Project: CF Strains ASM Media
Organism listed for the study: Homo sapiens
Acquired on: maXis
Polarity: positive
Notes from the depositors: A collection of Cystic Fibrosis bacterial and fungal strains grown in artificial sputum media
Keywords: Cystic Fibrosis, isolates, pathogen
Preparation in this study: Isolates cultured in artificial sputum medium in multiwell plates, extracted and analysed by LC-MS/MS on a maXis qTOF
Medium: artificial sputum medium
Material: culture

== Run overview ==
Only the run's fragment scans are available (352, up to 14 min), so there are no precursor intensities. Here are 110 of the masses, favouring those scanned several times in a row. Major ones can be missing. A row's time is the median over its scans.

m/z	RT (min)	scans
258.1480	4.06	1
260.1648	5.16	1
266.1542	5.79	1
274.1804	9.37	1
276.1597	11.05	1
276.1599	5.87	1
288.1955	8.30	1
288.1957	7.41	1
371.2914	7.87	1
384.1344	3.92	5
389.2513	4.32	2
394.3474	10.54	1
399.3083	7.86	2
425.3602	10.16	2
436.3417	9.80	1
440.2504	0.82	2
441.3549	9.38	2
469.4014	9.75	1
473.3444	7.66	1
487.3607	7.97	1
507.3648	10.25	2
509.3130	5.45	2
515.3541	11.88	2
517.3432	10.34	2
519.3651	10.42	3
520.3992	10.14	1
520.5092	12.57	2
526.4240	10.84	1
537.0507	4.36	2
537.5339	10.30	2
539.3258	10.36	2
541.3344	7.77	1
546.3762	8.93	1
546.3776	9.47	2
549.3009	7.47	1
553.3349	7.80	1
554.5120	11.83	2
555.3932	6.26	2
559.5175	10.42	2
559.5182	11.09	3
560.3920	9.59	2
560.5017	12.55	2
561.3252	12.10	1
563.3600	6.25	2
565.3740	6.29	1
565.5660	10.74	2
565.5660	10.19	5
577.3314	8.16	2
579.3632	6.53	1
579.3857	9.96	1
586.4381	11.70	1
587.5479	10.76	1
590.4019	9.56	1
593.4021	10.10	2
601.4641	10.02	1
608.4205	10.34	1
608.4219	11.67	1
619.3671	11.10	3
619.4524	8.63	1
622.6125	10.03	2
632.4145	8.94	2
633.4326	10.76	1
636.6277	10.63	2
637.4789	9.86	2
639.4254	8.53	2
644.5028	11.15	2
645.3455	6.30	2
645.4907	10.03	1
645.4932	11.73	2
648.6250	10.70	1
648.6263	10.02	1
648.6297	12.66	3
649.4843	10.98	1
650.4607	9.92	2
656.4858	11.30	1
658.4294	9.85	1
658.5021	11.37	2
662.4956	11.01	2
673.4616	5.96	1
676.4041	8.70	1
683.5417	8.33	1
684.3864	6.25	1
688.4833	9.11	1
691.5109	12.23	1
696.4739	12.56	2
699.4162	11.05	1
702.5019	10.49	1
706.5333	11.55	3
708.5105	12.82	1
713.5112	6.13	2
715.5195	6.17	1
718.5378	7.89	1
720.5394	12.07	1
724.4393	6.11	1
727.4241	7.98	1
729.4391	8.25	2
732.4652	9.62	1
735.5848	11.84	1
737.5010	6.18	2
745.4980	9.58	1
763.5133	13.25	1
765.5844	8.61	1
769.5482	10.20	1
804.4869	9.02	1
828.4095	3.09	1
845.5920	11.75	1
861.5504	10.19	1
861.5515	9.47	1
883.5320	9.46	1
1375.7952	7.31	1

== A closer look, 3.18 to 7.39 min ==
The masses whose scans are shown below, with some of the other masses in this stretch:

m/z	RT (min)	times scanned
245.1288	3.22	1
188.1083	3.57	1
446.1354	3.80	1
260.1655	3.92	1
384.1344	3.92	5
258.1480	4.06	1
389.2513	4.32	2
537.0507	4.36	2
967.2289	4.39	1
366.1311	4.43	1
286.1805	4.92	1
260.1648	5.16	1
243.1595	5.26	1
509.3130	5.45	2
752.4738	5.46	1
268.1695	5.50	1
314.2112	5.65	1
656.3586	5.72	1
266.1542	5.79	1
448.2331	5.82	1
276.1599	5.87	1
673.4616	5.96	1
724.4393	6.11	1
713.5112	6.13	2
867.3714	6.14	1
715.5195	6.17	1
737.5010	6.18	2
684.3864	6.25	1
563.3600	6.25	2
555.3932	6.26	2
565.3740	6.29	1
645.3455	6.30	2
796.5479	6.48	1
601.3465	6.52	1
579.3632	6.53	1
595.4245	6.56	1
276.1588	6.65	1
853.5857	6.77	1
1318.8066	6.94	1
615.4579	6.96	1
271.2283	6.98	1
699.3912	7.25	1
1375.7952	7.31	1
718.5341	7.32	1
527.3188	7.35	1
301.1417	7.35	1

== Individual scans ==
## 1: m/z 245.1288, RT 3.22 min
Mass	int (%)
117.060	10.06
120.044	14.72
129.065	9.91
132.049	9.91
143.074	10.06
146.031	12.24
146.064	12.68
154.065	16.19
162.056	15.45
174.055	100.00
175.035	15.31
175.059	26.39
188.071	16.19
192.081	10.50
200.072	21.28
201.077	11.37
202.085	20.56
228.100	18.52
Ion C14H17N2O2+, likely [M+H]+ of C14H16N2O2; structure open. Confidence 0.74.
Peak formulas, by exact mass: 120.044 = C7H6NO+ (loss of C7H11NO); 129.065 = C5H9N2O2+ (loss of C9H8); 154.065 = C11H8N+ (loss of C3H9NO2); 174.055 = C10H8NO2+ (loss of C4H9N); 188.071 = C11H10NO2+ (loss of C3H7N); 192.081 = C14H10N+ (loss of 2 H2O + NH3); 200.072 = C12H10NO2+ (loss of C2H7N); 202.085 = C12H12NO2+ (loss of C2H5N)

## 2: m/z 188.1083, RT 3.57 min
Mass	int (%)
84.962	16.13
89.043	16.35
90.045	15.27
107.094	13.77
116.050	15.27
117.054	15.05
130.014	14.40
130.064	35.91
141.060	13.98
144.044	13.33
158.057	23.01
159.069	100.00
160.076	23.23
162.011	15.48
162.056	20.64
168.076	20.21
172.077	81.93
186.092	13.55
Ion C12H14NO+, likely [M+H]+ of C12H13NO; structure open. Some main peaks are unassigned, so the spectrum may be mixed.

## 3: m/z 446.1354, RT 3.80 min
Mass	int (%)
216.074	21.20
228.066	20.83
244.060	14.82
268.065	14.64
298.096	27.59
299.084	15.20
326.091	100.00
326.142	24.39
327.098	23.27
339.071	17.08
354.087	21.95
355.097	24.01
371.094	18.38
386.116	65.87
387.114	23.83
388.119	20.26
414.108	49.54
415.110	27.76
Best ion formula, uncertain: C24H20N3O6+. Confidence 0.58.
Peak formulas, by exact mass: 228.066 = C13H10NO3+; 244.060 = C13H10NO4+; 298.096 = C19H12N3O+ (loss of C5H8O5); 299.084 = C19H11N2O2+ (loss of C5H9NO4); 326.091 = C20H12N3O2+ (loss of C4H8O4); 327.098 = C17H15N2O5+ (loss of C7H5NO); 354.087 = C21H12N3O3+ (loss of C3H8O3); 355.097 = C23H15O4+ (loss of CH5N3O2); 371.094 = C23H15O5+ (loss of CH5N3O); 386.116 = C22H16N3O4+ (loss of C2H4O2); 414.108 = C23H16N3O5+ (loss of CH4O)
Structure candidates for C24H19N3O6 [M+H]+, most likely first: COC(=O)C(=O)c1c(C(=O)OC)nc2[nH]n(-c3ccccc3)c(=O)c2c1Cc1ccccc1, p=32%; Lycogarbin-A, COC(=O)c1[nH]c(C(=O)OC)c(-c2c[nH]c3ccc(O)cc23)c1-c1c[nH]c2ccc(O)cc12, p=10%; none of these, p=58%

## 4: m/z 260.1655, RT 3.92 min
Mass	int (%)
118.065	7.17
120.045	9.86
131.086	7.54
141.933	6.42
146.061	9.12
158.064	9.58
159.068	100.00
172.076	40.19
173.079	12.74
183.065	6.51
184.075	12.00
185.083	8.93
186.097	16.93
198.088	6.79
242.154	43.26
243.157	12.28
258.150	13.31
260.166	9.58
Ion C16H22NO2+, likely [M+H]+ of C16H21NO2; structure open. Confidence 0.84. Class: Quinolines and derivatives.
Peak formulas, by exact mass: 118.065 = C8H8N+ (loss of C8H14O2); 120.045 = C7H6NO+ (loss of C9H16O); 131.086 = C10H11+ (loss of C6H11NO2); 146.061 = C9H8NO+ (loss of C7H14O); 172.076 = C11H10NO+ (loss of C5H12O); 242.154 = C16H20NO+ (loss of H2O); 260.166 = C16H22NO2+ precursor
Structure candidates for C16H21NO2 [M+H]+, most likely first: 2-(7-hydroxyheptyl)-1H-quinolin-4-one, O=c1cc(CCCCCCCO)[nH]c2ccccc12, p=14%; none of these, p=86%

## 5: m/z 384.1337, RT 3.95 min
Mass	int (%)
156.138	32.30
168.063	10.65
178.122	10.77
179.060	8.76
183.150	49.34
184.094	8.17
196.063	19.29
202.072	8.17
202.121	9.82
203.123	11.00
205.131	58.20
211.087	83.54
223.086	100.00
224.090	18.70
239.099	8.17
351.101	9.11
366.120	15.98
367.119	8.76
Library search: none. No confident formula.

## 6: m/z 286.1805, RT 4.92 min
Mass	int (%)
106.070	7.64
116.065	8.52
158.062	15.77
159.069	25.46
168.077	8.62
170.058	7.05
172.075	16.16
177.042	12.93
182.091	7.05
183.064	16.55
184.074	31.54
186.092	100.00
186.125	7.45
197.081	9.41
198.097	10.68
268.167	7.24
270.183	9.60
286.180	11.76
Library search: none. Formula candidates: C18H24NO2+ 0.83. The first would be C18H23NO2 as [M+H]+. If C18H24NO2+: assigned product ions: 186.092 C12H12NO+, 172.075 C11H10NO+.

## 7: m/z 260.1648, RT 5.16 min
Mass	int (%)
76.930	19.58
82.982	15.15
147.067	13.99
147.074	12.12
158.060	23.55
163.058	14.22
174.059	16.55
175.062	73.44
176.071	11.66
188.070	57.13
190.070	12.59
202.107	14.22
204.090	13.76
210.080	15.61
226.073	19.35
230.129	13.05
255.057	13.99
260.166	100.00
Ion C16H22NO2+, likely [M+H]+ of C16H21NO2; structure open.

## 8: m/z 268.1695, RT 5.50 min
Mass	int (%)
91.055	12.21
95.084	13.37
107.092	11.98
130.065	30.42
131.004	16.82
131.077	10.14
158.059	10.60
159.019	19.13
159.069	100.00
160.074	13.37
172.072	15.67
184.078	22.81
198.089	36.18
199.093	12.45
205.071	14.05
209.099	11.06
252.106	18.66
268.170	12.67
Ion formula C18H22NO+; adduct and structure open. This scan alone may not settle the call.

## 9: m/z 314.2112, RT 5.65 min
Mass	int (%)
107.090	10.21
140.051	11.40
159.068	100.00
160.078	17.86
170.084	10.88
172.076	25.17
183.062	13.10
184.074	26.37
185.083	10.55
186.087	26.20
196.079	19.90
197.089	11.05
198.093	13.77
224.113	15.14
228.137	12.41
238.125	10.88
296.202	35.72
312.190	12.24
Ion C20H28NO2+, likely [M+H]+ of C20H27NO2; structure open. Confidence 0.82. Class: Quinolines and derivatives.
Peak formulas, by exact mass: 172.076 = C11H10NO+ (loss of C9H18O); 198.093 = C13H12NO+ (loss of C7H16O); 228.137 = C15H18NO+ (loss of C5H10O); 296.202 = C20H26NO+ (loss of H2O)

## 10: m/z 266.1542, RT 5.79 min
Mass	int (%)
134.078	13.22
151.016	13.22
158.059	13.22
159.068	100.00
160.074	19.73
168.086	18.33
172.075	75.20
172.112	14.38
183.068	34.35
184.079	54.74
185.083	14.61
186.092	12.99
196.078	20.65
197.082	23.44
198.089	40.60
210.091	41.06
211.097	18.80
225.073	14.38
Best ion formula, uncertain: C18H20NO+. Confidence 0.62.
Peak formulas, by exact mass: 158.059 = C10H8NO+ (loss of C8H12); 172.075 = C11H10NO+ (loss of C7H10); 172.112 = C12H14N+ (loss of C6H6O); 186.092 = C12H12NO+ (loss of C6H8); 210.091 = C14H12NO+ (loss of C4H8)
Structure candidates for C18H19NO [M+H]+, most likely first: CC=CCCC=CC=Cc1cc(=O)c2ccccc2[nH]1 (in silico), p=18%; none of these, p=82%

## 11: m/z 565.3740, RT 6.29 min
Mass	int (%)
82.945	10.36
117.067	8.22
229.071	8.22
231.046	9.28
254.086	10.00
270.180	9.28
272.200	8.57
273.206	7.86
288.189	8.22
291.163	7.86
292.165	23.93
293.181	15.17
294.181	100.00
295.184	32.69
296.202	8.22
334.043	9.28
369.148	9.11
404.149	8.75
Best ion formula, uncertain: C36H50N2NaO2+. This ion alone may not settle the call. Confidence 0.80.
Peak formulas, by exact mass: 294.181 = C18H25NNaO+; 296.202 = C20H26NO+

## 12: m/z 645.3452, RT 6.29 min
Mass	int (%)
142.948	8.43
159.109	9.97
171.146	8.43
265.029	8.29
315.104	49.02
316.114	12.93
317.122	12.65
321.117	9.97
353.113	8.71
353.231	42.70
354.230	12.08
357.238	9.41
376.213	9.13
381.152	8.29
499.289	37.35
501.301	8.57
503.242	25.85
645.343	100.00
Best ion formula, uncertain: C30H54NaO13+. Confidence 0.77.
Peak formulas, by exact mass: 357.238 = C21H34NaO3+; 381.152 = C17H26NaO8+; 499.289 = C24H44NaO9+ (loss of C6H10O4); 501.301 = C24H46NaO9+ (loss of C6H8O4); 503.242 = C22H40NaO11+ (loss of C8H14O2); 645.343 = C30H54NaO13+ precursor
Structure candidates for C30H54O13 [M+Na]+, most likely first: CCCCCCC(CC(=O)O)OC(=O)CC(CCCCCC)OC1OC(C)C(O)C(O)C1OC1OC(C)C(O)C(O)C1O, p=6%; CCCCCCCC(CC(=O)OC(CCCCC)CC(=O)O)OC1OC(C)C(O)C(O)C1OC1OC(C)C(O)C(O)C1O, p=6%; CCCCCCCC(CC(=O)O)OC(=O)CC(CCCCC)OC1OC(C)C(O)C(O)C1OC1OC(C)C(O)C(O)C1O, p=3%; none of these, p=85%

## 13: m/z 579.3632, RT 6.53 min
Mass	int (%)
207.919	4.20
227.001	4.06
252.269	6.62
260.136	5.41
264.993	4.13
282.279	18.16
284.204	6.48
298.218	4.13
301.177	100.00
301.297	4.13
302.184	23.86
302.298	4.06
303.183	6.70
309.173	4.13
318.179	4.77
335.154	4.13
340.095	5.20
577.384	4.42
Ion formula C34H52NaO6+; adduct and structure open. This scan alone may not settle the call. Confidence 0.92.
Peak formulas, by exact mass: 303.183 = C15H27O6+

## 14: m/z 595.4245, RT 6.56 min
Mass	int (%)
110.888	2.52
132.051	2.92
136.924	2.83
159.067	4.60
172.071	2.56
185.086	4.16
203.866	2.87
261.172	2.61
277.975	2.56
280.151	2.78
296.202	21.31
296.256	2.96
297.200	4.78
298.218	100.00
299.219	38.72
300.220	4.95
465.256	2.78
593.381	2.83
Best ion formula, uncertain: C40H55N2O2+. Confidence 0.81. Class: Quinolines and derivatives.
Peak formulas, by exact mass: 296.202 = C20H26NO+; 298.218 = C20H28NO+

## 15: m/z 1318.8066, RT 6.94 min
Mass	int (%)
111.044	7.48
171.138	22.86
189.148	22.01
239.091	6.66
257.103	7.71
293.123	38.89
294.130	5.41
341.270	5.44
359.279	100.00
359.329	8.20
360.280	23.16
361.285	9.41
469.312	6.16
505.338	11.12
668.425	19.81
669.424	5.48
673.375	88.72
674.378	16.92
Ion C64H120NO26+, likely [2M+NH4]+ of C32H58O13; structure open. This ion alone may not settle the call. Confidence 0.75.
Peak formulas, by exact mass: 111.044 = C6H7O2+; 171.138 = C10H19O2+; 189.148 = C10H21O3+; 239.091 = C12H15O5+; 257.103 = C12H17O6+; 293.123 = C12H21O8+; 341.270 = C20H37O4+; 359.279 = C20H39O5+; 359.329 = C25H43O+; 469.312 = C33H41O2+; 505.338 = C26H49O9+

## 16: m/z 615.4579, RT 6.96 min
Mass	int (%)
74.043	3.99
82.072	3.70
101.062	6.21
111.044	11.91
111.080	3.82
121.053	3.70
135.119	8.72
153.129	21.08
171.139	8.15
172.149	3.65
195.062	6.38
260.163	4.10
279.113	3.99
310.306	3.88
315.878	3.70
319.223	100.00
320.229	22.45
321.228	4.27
Ion formula C36H64NaO6+; adduct and structure open. This scan alone may not settle the call. Confidence 0.94.
Peak formulas, by exact mass: 111.044 = C6H7O2+; 171.139 = C10H19O2+; 195.062 = C8H12NaO4+; 319.223 = C18H32NaO3+

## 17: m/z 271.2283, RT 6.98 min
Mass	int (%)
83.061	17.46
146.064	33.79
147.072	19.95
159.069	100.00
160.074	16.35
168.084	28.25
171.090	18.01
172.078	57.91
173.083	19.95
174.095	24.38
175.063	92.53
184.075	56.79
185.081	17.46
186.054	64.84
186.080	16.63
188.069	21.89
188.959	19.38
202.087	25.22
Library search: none. No confident formula.

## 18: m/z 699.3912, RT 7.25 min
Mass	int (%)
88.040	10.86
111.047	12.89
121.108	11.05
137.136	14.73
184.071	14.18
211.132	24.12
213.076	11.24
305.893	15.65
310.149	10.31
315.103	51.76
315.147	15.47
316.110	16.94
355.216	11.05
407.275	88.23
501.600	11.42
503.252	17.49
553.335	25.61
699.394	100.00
Ion C34H60NaO13+, likely [M+Na]+ of C34H60O13; structure open. This scan alone may not settle the call. Confidence 0.92.
Peak formulas, by exact mass: 213.076 = C10H13O5+; 407.275 = C22H40NaO5+; 503.252 = C24H39O11+ (loss of C10H21NaO2); 553.335 = C28H50NaO9+ (loss of C6H10O4); 699.394 = C34H60NaO13+ precursor
Structure candidates for C34H60O13 [M+Na]+, most likely first: CCCCCCCC=CC(CC(=O)O)OC(=O)CC(CCCCCCC)OC1OC(C)C(O)C(O)C1OC1OC(C)C(O)C(O)C1O (in silico), p=11%; none of these, p=89%

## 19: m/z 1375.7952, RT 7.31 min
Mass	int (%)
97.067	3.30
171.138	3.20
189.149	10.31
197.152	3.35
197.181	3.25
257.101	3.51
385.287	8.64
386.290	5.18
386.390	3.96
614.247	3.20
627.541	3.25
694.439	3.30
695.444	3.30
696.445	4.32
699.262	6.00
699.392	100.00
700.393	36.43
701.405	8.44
Appears at about the same time as scan 18, and together they fit one molecule, C34H60O13, as [M+Na]+ there and [2M+Na]+ here. That would make the ion C68H120NaO26+.

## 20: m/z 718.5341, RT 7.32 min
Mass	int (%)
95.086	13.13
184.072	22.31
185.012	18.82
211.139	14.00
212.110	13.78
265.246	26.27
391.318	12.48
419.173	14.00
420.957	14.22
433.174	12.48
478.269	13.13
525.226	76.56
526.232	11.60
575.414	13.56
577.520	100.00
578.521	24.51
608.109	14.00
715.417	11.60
Best ion formula, uncertain: C39H77NO8P+.

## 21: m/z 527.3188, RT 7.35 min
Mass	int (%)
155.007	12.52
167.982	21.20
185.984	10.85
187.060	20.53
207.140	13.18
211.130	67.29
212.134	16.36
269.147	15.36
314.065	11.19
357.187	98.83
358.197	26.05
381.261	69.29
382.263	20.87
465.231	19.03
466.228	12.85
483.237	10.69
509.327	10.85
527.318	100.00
Tentatively Rha-C10-C10, CCCCCCCC(CC(=O)O)OC(=O)CC(CCCCCCC)OC1OC(C)C(O)C(O)C1O or a related isomer (C26H48O9, [M+Na]+). Confidence 0.52.
Peak formulas, by exact mass: 187.060 = C8H11O5+; 211.130 = C10H20NaO3+; 357.187 = C16H30NaO7+ (loss of C10H18O2); 381.261 = C20H38NaO5+ (loss of C6H10O4); 527.318 = C26H48NaO9+ precursor

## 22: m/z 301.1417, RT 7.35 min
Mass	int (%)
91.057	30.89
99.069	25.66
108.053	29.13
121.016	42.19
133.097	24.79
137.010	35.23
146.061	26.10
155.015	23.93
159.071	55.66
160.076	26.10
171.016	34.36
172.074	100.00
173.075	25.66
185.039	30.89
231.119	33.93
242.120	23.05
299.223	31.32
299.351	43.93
Ion formula C16H22NaO4+; adduct and structure open. This ion alone may not settle the call. Some main peaks are unassigned, so the spectrum may be mixed.

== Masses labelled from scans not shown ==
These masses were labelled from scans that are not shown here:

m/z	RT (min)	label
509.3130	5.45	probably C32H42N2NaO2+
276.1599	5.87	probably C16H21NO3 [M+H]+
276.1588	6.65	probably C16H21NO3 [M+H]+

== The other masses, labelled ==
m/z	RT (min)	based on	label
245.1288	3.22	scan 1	probably C14H16N2O2 [M+H]+
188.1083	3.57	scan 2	probably C12H13NO [M+H]+ (the spectrum may be mixed)
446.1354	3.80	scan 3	tentatively C24H20N3O6+
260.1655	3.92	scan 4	probably C16H21NO2 [M+H]+
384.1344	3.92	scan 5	no label
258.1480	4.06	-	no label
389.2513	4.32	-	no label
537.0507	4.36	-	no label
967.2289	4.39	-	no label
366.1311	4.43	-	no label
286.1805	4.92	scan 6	no label
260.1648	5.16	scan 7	probably C16H21NO2 [M+H]+
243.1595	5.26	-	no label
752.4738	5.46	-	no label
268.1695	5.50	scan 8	probably C18H22NO+
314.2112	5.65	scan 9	probably C20H27NO2 [M+H]+
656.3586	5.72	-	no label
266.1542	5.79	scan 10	tentatively C18H20NO+
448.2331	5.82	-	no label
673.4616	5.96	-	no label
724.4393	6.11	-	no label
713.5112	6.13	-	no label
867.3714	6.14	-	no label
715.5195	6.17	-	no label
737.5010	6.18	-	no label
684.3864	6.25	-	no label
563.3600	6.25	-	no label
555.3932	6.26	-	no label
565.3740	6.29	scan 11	tentatively C36H50N2NaO2+
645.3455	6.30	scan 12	tentatively C30H54NaO13+
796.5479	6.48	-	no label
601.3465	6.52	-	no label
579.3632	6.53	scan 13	probably C34H52NaO6+
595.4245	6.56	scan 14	tentatively C40H55N2O2+
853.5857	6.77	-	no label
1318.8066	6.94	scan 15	probably C32H58O13 [2M+NH4]+
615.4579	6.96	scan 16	probably C36H64NaO6+
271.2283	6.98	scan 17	no label
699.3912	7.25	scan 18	probably C34H60O13 [M+Na]+
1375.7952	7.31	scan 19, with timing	probably [2M+Na]+ of the molecule that gives 699.3912 (C34H60O13)
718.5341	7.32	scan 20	tentatively C39H77NO8P+
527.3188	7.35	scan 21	tentatively Rha-C10-C10 or an isomer, C26H48O9 [M+Na]+
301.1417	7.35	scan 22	probably C16H22NaO4+ (the spectrum may be mixed)

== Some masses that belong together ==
- At 7.25 min, 2 masses probably come from one molecule, C34H60O13: 699.3912 [M+Na]+ and 1375.7952 [2M+Na]+.